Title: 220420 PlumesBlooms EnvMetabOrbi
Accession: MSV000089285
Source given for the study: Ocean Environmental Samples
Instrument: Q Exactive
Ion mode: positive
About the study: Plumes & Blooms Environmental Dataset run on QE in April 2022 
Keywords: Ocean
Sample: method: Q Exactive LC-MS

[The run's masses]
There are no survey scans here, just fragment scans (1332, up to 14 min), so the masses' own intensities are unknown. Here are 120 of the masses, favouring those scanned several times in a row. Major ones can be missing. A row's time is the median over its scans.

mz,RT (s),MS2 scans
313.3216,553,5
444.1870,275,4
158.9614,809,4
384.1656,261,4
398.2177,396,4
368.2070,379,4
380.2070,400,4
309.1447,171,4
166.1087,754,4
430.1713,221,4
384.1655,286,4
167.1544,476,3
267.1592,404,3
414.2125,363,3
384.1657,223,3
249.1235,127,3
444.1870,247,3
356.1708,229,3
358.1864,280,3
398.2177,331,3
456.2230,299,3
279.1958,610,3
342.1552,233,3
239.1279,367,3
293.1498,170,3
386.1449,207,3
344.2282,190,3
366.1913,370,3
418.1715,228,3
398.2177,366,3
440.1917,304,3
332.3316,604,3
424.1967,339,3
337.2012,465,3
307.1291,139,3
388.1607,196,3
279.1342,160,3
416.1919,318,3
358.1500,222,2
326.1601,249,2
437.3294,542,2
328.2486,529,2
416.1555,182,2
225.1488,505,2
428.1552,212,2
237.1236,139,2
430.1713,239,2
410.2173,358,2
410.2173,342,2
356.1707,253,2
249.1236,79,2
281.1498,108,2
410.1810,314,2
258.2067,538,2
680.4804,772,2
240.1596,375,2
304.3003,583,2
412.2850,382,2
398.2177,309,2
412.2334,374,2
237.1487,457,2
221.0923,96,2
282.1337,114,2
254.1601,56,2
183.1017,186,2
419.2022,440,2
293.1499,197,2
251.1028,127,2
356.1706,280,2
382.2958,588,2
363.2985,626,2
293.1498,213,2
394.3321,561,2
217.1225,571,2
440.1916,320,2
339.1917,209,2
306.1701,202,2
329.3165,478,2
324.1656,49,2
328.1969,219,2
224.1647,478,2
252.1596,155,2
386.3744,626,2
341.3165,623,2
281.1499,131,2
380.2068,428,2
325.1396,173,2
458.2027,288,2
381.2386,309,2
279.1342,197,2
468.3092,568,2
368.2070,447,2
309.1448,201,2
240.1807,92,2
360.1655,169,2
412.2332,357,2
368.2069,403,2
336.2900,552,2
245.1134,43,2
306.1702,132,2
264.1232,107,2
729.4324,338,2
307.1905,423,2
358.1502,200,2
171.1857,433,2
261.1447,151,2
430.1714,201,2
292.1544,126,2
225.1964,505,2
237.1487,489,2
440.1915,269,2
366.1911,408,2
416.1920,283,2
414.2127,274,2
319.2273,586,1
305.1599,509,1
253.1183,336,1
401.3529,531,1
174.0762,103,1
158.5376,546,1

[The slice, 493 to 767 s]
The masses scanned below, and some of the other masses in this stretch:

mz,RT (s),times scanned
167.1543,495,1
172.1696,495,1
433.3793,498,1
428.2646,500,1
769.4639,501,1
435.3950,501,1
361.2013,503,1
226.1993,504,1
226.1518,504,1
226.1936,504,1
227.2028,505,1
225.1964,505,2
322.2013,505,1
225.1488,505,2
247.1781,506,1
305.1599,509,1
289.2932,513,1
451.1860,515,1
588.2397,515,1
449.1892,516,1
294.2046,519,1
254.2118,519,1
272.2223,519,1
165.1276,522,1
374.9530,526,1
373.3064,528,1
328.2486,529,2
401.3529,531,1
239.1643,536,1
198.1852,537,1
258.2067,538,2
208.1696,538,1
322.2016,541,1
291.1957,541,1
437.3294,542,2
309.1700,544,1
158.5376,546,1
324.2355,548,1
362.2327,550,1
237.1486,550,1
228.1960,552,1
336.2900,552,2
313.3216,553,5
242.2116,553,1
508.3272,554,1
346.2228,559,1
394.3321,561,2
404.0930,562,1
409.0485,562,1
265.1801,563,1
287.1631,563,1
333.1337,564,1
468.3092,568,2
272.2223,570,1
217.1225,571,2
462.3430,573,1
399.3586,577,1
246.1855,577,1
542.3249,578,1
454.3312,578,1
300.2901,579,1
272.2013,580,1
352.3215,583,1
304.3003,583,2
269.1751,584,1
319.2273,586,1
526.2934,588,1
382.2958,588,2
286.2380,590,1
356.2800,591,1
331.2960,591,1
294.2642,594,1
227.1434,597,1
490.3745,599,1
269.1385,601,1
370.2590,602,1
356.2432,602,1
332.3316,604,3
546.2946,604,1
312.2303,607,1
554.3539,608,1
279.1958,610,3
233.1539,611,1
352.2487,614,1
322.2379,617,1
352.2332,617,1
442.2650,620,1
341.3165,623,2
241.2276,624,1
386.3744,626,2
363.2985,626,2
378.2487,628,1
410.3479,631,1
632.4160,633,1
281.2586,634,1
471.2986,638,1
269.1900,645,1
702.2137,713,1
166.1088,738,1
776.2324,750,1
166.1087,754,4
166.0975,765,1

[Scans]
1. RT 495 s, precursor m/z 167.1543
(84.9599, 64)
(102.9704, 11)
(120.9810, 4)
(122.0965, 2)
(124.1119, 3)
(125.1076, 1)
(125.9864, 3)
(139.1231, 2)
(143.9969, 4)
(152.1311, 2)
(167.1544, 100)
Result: Tentative composition C10H19N2+. This spectrum alone may not be enough to confirm it.

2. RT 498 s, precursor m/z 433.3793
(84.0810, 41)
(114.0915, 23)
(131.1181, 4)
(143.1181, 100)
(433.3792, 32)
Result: C27H49N2O2+ fits the precursor's mass; [M+H]+ of C27H48N2O2. Structure not assigned.
Annotated peaks: 84.0810: C5H10N+; 114.0915: C6H12NO+; 143.1181: C7H15N2O+; 433.3792: C27H49N2O2+ precursor

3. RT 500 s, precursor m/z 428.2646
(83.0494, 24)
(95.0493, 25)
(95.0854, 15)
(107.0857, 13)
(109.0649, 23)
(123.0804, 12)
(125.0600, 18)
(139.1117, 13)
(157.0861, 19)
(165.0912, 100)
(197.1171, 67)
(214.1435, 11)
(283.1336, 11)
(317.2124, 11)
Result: Ion C22H38NO7+, likely [M+H]+ of C22H37NO7; structure open. (p = 0.89).
Annotated peaks: 83.0494: C5H7O+; 95.0493: C6H7O+; 95.0854: C7H11+; 107.0857: C8H11+; 109.0649: C7H9O+; 123.0804: C8H11O+; 125.0600: C7H9O2+; 139.1117: C9H15O+; 157.0861: C8H13O3+; 165.0912: C10H13O2+; 197.1171: C11H17O3+; 214.1435: C11H20NO3+; 317.2124: C20H29O3+

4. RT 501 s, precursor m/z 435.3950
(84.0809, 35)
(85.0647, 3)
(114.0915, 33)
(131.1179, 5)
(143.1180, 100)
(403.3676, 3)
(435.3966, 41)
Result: Best formula C27H50N2O2 as [M+H]+; not identified further.
Annotated peaks: 84.0809: C5H10N+; 114.0915: C6H12NO+; 131.1179: C6H15N2O+; 143.1180: C7H15N2O+; 435.3966: C27H51N2O2+ precursor

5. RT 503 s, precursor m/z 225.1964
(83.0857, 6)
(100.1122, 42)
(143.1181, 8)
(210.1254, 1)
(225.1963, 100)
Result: [M+H]+ of C13H24N2O: Dicyclohexylurea, O=C(NC1CCCCC1)NC1CCCCC1. (p = 0.98). Class: Organic carbonic acids and derivatives.
Structure candidates for C13H24N2O [M+H]+, most likely first: Dicyclohexylurea, O=C(NC1CCCCC1)NC1CCCCC1 (0.98); other (0.02)
Annotated peaks: 83.0857: C6H11+; 100.1122: C6H14N+; 143.1181: C7H15N2O+ loss of C6H10; 225.1963: C13H25N2O+ precursor

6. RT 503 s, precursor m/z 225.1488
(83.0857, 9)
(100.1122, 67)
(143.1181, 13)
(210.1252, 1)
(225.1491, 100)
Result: The ion is C13H21O3+. A better scan would help confirm this.

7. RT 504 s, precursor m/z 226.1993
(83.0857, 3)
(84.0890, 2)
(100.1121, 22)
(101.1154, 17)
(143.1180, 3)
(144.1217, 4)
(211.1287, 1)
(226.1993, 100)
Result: [M+H]+ of C13H24N2O: Dicyclohexylurea, O=C(NC1CCCCC1)NC1CCCCC1. (p = 0.91) Class: Organic carbonic acids and derivatives. What was isolated is the M+1 isotope of that ion.

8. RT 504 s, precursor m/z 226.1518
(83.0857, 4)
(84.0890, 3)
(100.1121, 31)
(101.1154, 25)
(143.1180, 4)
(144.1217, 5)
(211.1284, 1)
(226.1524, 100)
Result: The ion is C13H21O3+. What was isolated is the M+1 isotope of that ion.

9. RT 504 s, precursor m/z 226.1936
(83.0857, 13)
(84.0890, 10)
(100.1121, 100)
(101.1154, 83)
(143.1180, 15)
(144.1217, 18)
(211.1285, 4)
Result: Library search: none. No confident formula.

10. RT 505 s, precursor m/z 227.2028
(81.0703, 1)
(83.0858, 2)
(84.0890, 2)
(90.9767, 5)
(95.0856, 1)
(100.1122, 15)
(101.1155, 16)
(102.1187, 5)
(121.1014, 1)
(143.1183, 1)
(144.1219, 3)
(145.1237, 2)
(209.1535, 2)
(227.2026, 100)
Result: Tentative composition C13H25N2O+. What was isolated is the M+2 isotope of that ion.

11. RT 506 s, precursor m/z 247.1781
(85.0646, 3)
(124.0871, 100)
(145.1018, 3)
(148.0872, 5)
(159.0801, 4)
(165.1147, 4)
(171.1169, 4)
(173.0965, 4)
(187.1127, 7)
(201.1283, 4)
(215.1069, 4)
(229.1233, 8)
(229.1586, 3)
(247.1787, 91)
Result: Appears at about the same time as scan 5, and the two masses fit one molecule, C13H24N2O, as [M+H]+ there and [M+Na]+ here. The ion is then C13H24N2NaO+.

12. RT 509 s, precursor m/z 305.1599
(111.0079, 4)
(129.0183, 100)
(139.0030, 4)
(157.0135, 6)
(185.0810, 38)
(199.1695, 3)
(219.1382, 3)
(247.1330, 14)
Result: [M+H]+ of C14H24O7; a weak lead is 1,3-Dibutyl citrate, CCCCOC(=O)CC(O)(CC(=O)OCCCC)C(=O)O or something close to it. (p = 0.50). Class: Carboxylic acids and derivatives.
Annotated peaks: 129.0183: C5H5O4+; 157.0135: C6H5O5+; 185.0810: C9H13O4+

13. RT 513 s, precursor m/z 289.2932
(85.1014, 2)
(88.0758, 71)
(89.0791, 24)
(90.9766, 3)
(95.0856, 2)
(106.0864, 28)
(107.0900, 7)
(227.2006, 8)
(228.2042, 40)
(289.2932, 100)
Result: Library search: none. No confident formula. Fragments with one fitting formula: 88.0758 C4H10NO+.

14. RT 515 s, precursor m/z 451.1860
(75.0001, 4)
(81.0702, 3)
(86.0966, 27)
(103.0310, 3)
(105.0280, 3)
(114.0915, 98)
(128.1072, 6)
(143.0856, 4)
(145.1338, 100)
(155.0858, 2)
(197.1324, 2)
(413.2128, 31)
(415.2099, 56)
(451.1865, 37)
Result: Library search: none. No confident formula. Precursor loses HCl to 415.2099. Fragments with one fitting formula: 145.1338 C7H17N2O+, 128.1072 C7H14NO+, 114.0915 C6H12NO+, 86.0966 C5H12N+.

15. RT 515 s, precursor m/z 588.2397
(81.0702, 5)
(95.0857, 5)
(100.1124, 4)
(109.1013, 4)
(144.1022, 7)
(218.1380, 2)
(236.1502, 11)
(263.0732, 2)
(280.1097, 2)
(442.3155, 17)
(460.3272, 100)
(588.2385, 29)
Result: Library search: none. No confident formula. Fragments with one fitting formula: 144.1022 C7H14NO2+, 95.0857 C7H11+.

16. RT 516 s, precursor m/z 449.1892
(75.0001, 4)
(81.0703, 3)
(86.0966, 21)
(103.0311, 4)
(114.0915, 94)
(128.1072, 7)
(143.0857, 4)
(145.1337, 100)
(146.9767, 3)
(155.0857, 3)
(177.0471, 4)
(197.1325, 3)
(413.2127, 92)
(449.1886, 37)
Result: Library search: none. No confident formula. Precursor loses HCl to 413.2127. Fragments with one fitting formula: 145.1337 C7H17N2O+, 128.1072 C7H14NO+, 114.0915 C6H12NO+, 86.0966 C5H12N+.

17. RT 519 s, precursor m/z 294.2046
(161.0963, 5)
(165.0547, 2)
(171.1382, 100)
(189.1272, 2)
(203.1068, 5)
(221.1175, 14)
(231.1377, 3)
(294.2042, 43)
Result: Ion C15H29NNaO3+, likely [M+Na]+ of C15H29NO3; structure open. This ion alone may not settle the call. (p = 0.92).
Annotated peaks: 161.0963: C11H13O+; 171.1382: C10H19O2+; 294.2042: C15H29NNaO3+ precursor

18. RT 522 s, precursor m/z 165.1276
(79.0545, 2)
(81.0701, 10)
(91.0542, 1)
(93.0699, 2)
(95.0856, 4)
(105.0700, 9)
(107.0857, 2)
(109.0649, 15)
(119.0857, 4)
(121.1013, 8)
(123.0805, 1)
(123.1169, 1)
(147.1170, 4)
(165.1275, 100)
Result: The ion is C11H17O+. (p = 1.00).
Annotated peaks: 79.0545: C6H7+ loss of C5H10O; 81.0701: C6H9+ loss of C5H8O; 91.0542: C7H7+ loss of C4H10O; 93.0699: C7H9+ loss of C4H8O; 95.0856: C7H11+ loss of C4H6O; 105.0700: C8H9+ loss of C3H8O; 107.0857: C8H11+ loss of C3H6O; 109.0649: C7H9O+ loss of C4H8; 119.0857: C9H11+ loss of C2H6O; 121.1013: C9H13+ loss of C2H4O; 123.0805: C8H11O+ loss of C3H6; 123.1169: C9H15+ loss of C2H2O; 147.1170: C11H15+ loss of H2O; 165.1275: C11H17O+ precursor

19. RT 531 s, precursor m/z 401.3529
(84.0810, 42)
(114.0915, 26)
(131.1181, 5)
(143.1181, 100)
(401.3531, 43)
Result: Level 4: C26H44N2O | [M+H]+.
Annotated peaks: 84.0810: C5H10N+; 114.0915: C6H12NO+; 131.1181: C6H15N2O+; 143.1181: C7H15N2O+; 401.3531: C26H45N2O+ precursor

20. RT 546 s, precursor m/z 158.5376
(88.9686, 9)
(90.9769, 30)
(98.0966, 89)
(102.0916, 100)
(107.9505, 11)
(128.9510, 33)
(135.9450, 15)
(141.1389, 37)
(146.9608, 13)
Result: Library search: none. No confident formula.

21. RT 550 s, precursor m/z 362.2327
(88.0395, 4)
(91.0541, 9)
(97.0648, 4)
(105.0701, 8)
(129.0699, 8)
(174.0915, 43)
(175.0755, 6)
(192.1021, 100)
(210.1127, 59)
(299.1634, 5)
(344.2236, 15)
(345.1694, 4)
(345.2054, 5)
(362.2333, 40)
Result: The ion is C21H32NO4+. (p = 0.99).
Annotated peaks: 88.0395: C3H6NO2+; 91.0541: C7H7+; 97.0648: C6H9O+; 105.0701: C8H9+; 129.0699: C10H9+; 174.0915: C11H12NO+; 175.0755: C11H11O2+; 192.1021: C11H14NO2+; 210.1127: C11H16NO3+; 345.2054: C21H29O4+ loss of NH3; 362.2333: C21H32NO4+ precursor

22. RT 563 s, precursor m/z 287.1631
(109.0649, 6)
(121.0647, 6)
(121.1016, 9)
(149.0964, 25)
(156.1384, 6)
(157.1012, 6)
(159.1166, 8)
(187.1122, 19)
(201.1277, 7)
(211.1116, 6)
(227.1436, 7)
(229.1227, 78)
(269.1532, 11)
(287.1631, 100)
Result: The ion is C18H23O3+. (p = 1.00).
Annotated peaks: 109.0649: C7H9O+; 121.0647: C8H9O+; 121.1016: C9H13+; 149.0964: C10H13O+; 157.1012: C12H13+; 159.1166: C12H15+; 187.1122: C13H15O+; 201.1277: C14H17O+ loss of C4H6O2; 211.1116: C15H15O+ loss of C3H8O2; 227.1436: C16H19O+ loss of C2H4O2; 229.1227: C15H17O2+ loss of C3H6O; 269.1532: C18H21O2+ loss of H2O; 287.1631: C18H23O3+ precursor

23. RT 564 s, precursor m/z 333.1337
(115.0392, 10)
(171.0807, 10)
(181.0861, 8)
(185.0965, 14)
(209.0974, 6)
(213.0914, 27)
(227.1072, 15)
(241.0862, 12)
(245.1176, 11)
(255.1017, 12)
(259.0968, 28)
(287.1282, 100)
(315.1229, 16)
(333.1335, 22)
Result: Ion C18H21O6+, likely [M+H]+ of C18H20O6; structure open. (p = 0.90).
Annotated peaks: 115.0392: C5H7O3+; 171.0807: C12H11O+; 181.0861: C10H13O3+; 185.0965: C13H13O+; 213.0914: C14H13O2+; 227.1072: C15H15O2+; 241.0862: C15H13O3+ loss of C3H8O3; 245.1176: C15H17O3+ loss of C3H4O3; 255.1017: C16H15O3+ loss of C2H6O3; 259.0968: C15H15O4+ loss of C3H6O2; 287.1282: C17H19O4+ loss of CH2O2; 315.1229: C18H19O5+ loss of H2O; 333.1335: C18H21O6+ precursor

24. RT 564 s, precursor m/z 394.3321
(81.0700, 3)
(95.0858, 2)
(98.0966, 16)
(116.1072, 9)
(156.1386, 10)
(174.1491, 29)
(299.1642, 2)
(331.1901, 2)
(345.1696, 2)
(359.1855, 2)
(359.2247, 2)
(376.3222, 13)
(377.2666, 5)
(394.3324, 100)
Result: Tentative composition C24H44NO3+. (p = 0.88).
Annotated peaks: 81.0700: C6H9+; 95.0858: C7H11+; 98.0966: C6H12N+; 116.1072: C6H14NO+; 156.1386: C9H18NO+; 174.1491: C9H20NO2+; 376.3222: C24H42NO2+ loss of H2O; 394.3324: C24H44NO3+ precursor

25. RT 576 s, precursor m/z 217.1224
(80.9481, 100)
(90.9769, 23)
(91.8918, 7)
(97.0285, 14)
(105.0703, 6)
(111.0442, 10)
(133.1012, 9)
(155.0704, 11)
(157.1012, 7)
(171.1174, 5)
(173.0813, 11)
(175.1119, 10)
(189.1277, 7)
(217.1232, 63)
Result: Tentative composition C14H17O2+. Much of the strong signal is not assigned to this ion.

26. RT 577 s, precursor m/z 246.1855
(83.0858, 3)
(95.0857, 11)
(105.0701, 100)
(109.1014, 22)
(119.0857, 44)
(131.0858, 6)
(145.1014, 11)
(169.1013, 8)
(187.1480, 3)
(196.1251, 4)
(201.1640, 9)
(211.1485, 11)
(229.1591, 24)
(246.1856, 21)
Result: The ion is C16H24NO+. (p = 1.00).
Annotated peaks: 95.0857: C7H11+; 105.0701: C8H9+; 109.1014: C8H13+; 119.0857: C9H11+; 131.0858: C10H11+; 145.1014: C11H13+; 169.1013: C13H13+; 201.1640: C15H21+ loss of CH3NO; 211.1485: C16H19+ loss of H2O + NH3; 229.1591: C16H21O+ loss of NH3; 246.1856: C16H24NO+ precursor

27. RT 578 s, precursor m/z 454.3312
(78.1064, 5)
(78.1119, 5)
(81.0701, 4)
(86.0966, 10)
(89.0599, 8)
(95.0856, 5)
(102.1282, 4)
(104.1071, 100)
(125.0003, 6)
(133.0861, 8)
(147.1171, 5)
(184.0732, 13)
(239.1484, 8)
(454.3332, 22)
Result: Ion C22H49NO6P+, likely [M+H]+ of C22H48NO6P; structure open. (p = 0.93).
Annotated peaks: 81.0701: C6H9+; 86.0966: C5H12N+; 95.0856: C7H11+; 104.1071: C5H14NO+; 125.0003: C2H6O4P+; 147.1171: C11H15+; 184.0732: C5H15NO4P+; 454.3332: C22H49NO6P+ precursor

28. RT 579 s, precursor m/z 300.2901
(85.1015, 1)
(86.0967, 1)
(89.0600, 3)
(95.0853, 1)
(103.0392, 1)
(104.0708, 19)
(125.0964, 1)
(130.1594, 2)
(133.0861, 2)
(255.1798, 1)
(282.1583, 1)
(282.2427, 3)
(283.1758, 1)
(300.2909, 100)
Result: The ion is C18H38NO2+. (p = 1.00).
Annotated peaks: 85.1015: C6H13+; 86.0967: C5H12N+; 95.0853: C7H11+; 104.0708: C4H10NO2+; 125.0964: C8H13O+; 130.1594: C8H20N+; 300.2909: C18H38NO2+ precursor

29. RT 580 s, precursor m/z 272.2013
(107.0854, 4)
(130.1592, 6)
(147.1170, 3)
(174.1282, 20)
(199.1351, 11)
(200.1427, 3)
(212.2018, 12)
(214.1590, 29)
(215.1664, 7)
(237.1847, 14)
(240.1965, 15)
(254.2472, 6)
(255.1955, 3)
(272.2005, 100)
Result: The ion is C18H26NO+. (p = 0.95).
Annotated peaks: 107.0854: C8H11+; 130.1592: C8H20N+; 147.1170: C11H15+; 174.1282: C12H16N+ loss of C6H10O; 199.1351: C14H17N+•; 200.1427: C14H18N+ loss of C4H8O; 214.1590: C15H20N+ loss of C3H6O; 215.1664: C15H21N+•; 272.2005: C18H26NO+ precursor

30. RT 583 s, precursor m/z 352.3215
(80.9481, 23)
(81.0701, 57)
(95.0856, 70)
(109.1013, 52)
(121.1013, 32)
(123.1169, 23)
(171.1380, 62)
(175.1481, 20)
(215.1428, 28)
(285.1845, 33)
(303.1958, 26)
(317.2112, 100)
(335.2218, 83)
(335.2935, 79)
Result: The ion is C22H42NO2+. A better scan would help confirm this. (p = 0.98).
Annotated peaks: 81.0701: C6H9+; 95.0856: C7H11+; 109.1013: C8H13+; 121.1013: C9H13+; 123.1169: C9H15+; 171.1380: C10H19O2+; 175.1481: C13H19+

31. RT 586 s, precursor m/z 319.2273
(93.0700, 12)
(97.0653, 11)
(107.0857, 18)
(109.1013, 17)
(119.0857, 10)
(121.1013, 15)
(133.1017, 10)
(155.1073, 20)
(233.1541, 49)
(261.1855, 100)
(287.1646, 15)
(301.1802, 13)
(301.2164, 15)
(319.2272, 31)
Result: The ion is C20H31O3+. (p = 1.00).
Annotated peaks: 93.0700: C7H9+; 97.0653: C6H9O+; 107.0857: C8H11+; 109.1013: C8H13+; 119.0857: C9H11+; 121.1013: C9H13+; 133.1017: C10H13+; 155.1073: C9H15O2+; 233.1541: C15H21O2+ loss of C5H10O; 261.1855: C17H25O2+ loss of C3H6O; 301.2164: C20H29O2+ loss of H2O; 319.2272: C20H31O3+ precursor

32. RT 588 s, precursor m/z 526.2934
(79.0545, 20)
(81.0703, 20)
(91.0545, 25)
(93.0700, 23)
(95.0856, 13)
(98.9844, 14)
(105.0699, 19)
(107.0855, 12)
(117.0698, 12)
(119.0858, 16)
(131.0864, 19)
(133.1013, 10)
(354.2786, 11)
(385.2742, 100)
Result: Lipid: LPE 22:6 (C27H44NO7P, [M+H]+). The chain is known only by its carbons and double bonds.
Annotated peaks: 79.0545: C6H7+; 81.0703: C6H9+; 91.0545: C7H7+; 93.0700: C7H9+; 95.0856: C7H11+; 98.9844: H4O4P+; 105.0699: C8H9+; 107.0855: C8H11+; 117.0698: C9H9+; 119.0858: C9H11+; 131.0864: C10H11+; 133.1013: C10H13+; 354.2786: C24H36NO+; 385.2742: C25H37O3+

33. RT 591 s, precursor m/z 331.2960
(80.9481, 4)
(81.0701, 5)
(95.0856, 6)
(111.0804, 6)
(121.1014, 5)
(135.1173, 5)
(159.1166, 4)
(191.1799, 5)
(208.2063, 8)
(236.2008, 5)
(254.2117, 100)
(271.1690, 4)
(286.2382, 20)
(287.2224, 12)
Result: Tentative composition C18H39N2O3+. This ion alone may not settle the call. (p = 0.88).
Annotated peaks: 81.0701: C6H9+; 95.0856: C7H11+; 111.0804: C7H11O+; 121.1014: C9H13+; 135.1173: C10H15+; 159.1166: C12H15+; 236.2008: C15H26NO+; 254.2117: C15H28NO2+; 286.2382: C16H32NO3+ loss of C2H7N

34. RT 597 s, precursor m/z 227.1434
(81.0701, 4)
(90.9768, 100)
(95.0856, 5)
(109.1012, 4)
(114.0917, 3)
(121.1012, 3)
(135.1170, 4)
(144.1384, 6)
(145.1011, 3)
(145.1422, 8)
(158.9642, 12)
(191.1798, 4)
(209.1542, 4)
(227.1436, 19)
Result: The ion is C16H19O+. A better scan would help confirm this. Much of the strong signal is not assigned to this ion.

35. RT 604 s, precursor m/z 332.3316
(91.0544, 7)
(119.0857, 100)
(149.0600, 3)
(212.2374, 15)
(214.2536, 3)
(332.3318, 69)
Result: The ion is C23H42N+. (p = 1.00). Class: Benzene and substituted derivatives.
Annotated peaks: 91.0544: C7H7+; 119.0857: C9H11+; 212.2374: C14H30N+; 332.3318: C23H42N+ precursor

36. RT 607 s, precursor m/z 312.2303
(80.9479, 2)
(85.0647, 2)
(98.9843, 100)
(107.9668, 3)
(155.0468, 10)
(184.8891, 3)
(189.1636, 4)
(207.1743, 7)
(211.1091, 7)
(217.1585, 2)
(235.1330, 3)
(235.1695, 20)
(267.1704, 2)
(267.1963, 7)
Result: Tentative composition C14H35NO4P+. (p = 0.72). Class: Organic phosphoric acids and derivatives.
Structure candidates for C14H31O4P [M+NH4]+, most likely first: dibutyl hexyl phosphate, CCCCCCOP(=O)(OCCCC)OCCCC (0.11); butyl ethyl octyl phosphate, CCCCCCCCOP(=O)(OCC)OCCCC (0.04); other (0.85)
Annotated peaks: 98.9843: H4O4P+; 155.0468: C4H12O4P+; 207.1743: C14H23O+; 211.1091: C8H20O4P+

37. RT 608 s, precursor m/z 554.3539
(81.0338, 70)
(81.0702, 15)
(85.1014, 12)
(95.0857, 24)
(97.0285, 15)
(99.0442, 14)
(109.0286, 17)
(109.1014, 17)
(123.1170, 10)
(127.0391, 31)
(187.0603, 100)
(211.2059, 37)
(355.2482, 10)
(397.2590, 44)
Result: Ion C26H52NO11+, likely [M+NH4]+ of C26H48O11; structure open. (p = 0.99). Class: Saccharolipids.
Annotated peaks: 81.0338: C5H5O+; 81.0702: C6H9+; 85.1014: C6H13+; 95.0857: C7H11+; 97.0285: C5H5O2+; 99.0442: C5H7O2+; 109.0286: C6H5O2+; 109.1014: C8H13+; 123.1170: C9H15+; 127.0391: C6H7O3+; 187.0603: C8H11O5+; 211.2059: C14H27O+

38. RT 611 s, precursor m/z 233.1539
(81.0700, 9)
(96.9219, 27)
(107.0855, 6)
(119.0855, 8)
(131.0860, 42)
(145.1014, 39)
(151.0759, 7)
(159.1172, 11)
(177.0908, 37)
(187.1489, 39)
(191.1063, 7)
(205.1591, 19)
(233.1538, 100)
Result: The ion is C15H21O2+. (p = 1.00). Class: Prenol lipids.
Annotated peaks: 81.0700: C6H9+; 107.0855: C8H11+; 119.0855: C9H11+; 131.0860: C10H11+; 145.1014: C11H13+ loss of C4H8O2; 151.0759: C9H11O2+ loss of C6H10; 159.1172: C12H15+ loss of C3H6O2; 177.0908: C11H13O2+ loss of C4H8; 187.1489: C14H19+ loss of CH2O2; 191.1063: C12H15O2+ loss of C3H6; 205.1591: C14H21O+ loss of CO; 233.1538: C15H21O2+ precursor

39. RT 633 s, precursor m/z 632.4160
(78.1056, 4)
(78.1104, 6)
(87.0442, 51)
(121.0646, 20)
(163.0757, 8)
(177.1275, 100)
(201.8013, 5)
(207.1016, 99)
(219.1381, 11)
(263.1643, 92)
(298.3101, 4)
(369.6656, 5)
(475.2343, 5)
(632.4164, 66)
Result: Ion C36H58NO8+, likely [M+NH4]+ of C36H54O8; structure open. (p = 0.74).
Structure candidates for C36H54O8 [M+NH4]+, most likely first: Cc1cc(CCC(=O)OCCOCCCCOCCOC(=O)CCc2cc(C)c(O)c(C(C)(C)C)c2)cc(C(C)(C)C)c1O (in silico) (0.16); other (0.84)
Annotated peaks: 87.0442: C4H7O2+; 121.0646: C8H9O+; 163.0757: C10H11O2+; 177.1275: C12H17O+; 207.1016: C12H15O3+; 219.1381: C14H19O2+; 263.1643: C16H23O3+; 298.3101: C19H40NO+; 475.2343: C26H35O8+; 632.4164: C36H58NO8+ precursor

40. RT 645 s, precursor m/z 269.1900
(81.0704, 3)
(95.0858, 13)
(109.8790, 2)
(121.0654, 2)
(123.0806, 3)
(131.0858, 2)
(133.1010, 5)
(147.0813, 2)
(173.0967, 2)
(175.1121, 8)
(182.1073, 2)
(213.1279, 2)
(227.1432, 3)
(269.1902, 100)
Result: The ion is C19H25O+. A better scan would help confirm this. (p = 0.97).
Annotated peaks: 81.0704: C6H9+; 95.0858: C7H11+; 121.0654: C8H9O+; 123.0806: C8H11O+; 131.0858: C10H11+; 133.1010: C10H13+; 147.0813: C10H11O+; 173.0967: C12H13O+ loss of C7H12; 175.1121: C12H15O+ loss of C7H10; 213.1279: C15H17O+ loss of C4H8; 227.1432: C16H19O+ loss of C3H6; 269.1902: C19H25O+ precursor

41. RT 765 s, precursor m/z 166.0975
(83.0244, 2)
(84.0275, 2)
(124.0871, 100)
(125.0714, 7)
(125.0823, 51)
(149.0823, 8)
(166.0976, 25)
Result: Ion C8H12N3O+, likely [M+H]+ of C8H11N3O; structure open. (p = 0.88).
Structure candidates for C8H11N3O [M+H]+, most likely first: N-(2,5-dimethylpyrimidin-4-yl)acetamide, CC(=O)Nc1nc(C)ncc1C (in silico) (0.09); CC(=O)Nc1cnc(C)nc1C (in silico) (0.04); CC(=O)Nc1nc(C)cnc1C (in silico) (0.04); other (0.83)
Annotated peaks: 124.0871: C6H10N3+ loss of C2H2O; 125.0714: C6H9N2O+ loss of C2H3N; 166.0976: C8H12N3O+ precursor

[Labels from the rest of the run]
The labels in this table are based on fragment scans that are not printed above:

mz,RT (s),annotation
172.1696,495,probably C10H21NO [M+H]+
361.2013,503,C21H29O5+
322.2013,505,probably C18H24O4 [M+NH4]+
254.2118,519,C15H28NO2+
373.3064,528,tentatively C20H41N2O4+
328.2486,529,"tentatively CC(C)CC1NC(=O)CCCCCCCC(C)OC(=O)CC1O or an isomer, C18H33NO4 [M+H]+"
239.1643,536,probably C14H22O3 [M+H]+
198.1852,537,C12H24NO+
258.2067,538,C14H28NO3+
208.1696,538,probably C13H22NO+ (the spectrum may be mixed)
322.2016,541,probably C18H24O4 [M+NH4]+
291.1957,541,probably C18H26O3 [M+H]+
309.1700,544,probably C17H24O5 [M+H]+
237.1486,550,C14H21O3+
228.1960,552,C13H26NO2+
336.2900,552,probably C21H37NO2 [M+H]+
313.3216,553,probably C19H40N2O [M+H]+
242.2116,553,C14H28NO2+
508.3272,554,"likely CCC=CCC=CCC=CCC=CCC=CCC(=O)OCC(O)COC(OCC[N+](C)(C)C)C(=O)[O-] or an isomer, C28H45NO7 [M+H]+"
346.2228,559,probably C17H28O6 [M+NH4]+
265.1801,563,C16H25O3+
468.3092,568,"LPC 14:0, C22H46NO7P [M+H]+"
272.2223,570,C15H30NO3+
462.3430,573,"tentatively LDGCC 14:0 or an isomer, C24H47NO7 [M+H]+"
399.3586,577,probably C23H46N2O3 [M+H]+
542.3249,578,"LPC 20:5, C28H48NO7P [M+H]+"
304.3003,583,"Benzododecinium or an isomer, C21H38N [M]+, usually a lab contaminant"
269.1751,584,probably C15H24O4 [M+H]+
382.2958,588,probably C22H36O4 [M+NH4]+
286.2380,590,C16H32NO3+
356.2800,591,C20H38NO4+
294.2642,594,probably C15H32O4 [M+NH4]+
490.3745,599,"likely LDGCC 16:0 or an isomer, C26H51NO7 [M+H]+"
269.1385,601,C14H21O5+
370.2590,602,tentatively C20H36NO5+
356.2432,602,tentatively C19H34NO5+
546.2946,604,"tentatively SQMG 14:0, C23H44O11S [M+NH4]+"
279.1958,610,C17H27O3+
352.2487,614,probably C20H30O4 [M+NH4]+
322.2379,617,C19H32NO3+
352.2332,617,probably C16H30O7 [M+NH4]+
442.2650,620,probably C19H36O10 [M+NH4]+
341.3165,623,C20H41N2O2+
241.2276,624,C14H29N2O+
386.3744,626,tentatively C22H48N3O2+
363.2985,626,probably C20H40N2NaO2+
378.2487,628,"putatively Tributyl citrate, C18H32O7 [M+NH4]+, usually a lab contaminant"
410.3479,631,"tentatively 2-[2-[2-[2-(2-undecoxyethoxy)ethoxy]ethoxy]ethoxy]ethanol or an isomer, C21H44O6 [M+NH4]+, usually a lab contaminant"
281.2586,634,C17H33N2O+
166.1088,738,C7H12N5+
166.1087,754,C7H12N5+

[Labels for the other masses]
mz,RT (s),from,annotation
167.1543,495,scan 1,tentatively C10H19N2+
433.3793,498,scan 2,probably C27H48N2O2 [M+H]+
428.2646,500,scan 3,probably C22H37NO7 [M+H]+
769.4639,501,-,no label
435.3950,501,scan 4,probably C27H50N2O2 [M+H]+
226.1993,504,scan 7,perhaps an isotope peak of C13H25N2O+
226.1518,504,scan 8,perhaps an isotope peak of C13H21O3+
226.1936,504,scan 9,no label
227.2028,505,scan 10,perhaps an isotope peak of C13H25N2O+
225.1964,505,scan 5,"Dicyclohexylurea, C13H24N2O [M+H]+, usually a lab contaminant"
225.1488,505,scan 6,probably C13H21O3+
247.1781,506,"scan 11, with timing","probably [M+Na]+ of the molecule that gives 225.1964 (Dicyclohexylurea), usually a lab contaminant"
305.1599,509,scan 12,"tentatively 1,3-Dibutyl citrate or an isomer, C14H24O7 [M+H]+, usually a lab contaminant"
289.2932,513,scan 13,no label
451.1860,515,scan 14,no label
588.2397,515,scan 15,no label
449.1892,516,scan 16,no label
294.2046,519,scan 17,probably C15H29NO3 [M+Na]+
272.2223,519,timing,probably [M+H]+ of the molecule that gives 294.2046 (C15H29NO3)
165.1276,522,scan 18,C11H17O+
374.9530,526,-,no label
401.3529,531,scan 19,probably C26H44N2O [M+H]+
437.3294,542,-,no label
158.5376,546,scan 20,no label
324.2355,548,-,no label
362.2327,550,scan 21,C21H32NO4+
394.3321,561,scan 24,tentatively C24H44NO3+
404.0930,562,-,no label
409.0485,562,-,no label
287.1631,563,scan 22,C18H23O3+
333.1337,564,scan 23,probably C18H20O6 [M+H]+
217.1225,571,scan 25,tentatively C14H17O2+ (the spectrum may be mixed)
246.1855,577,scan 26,C16H24NO+
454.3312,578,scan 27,probably C22H48NO6P [M+H]+
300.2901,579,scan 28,C18H38NO2+
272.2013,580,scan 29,C18H26NO+
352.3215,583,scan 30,probably C22H42NO2+
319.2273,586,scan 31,C20H31O3+
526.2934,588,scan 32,"LPE 22:6, C27H44NO7P [M+H]+"
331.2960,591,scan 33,tentatively C18H39N2O3+
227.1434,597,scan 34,probably C16H19O+ (the spectrum may be mixed)
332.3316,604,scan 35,C23H42N+
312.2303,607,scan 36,tentatively C14H35NO4P+
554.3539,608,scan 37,probably C26H48O11 [M+NH4]+
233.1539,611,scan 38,C15H21O2+
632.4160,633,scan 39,probably C36H54O8 [M+NH4]+
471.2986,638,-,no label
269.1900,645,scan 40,probably C19H25O+
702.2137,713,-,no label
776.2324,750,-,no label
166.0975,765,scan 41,probably C8H11N3O [M+H]+

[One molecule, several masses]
- At 505 s, 2 masses probably come from one molecule, Dicyclohexylurea (C13H24N2O), usually a lab contaminant: 225.1964 [M+H]+ and 247.1781 [M+Na]+.
- At 519 s, 2 masses probably come from one molecule, C15H29NO3: 294.2046 [M+Na]+ and 272.2223 [M+H]+.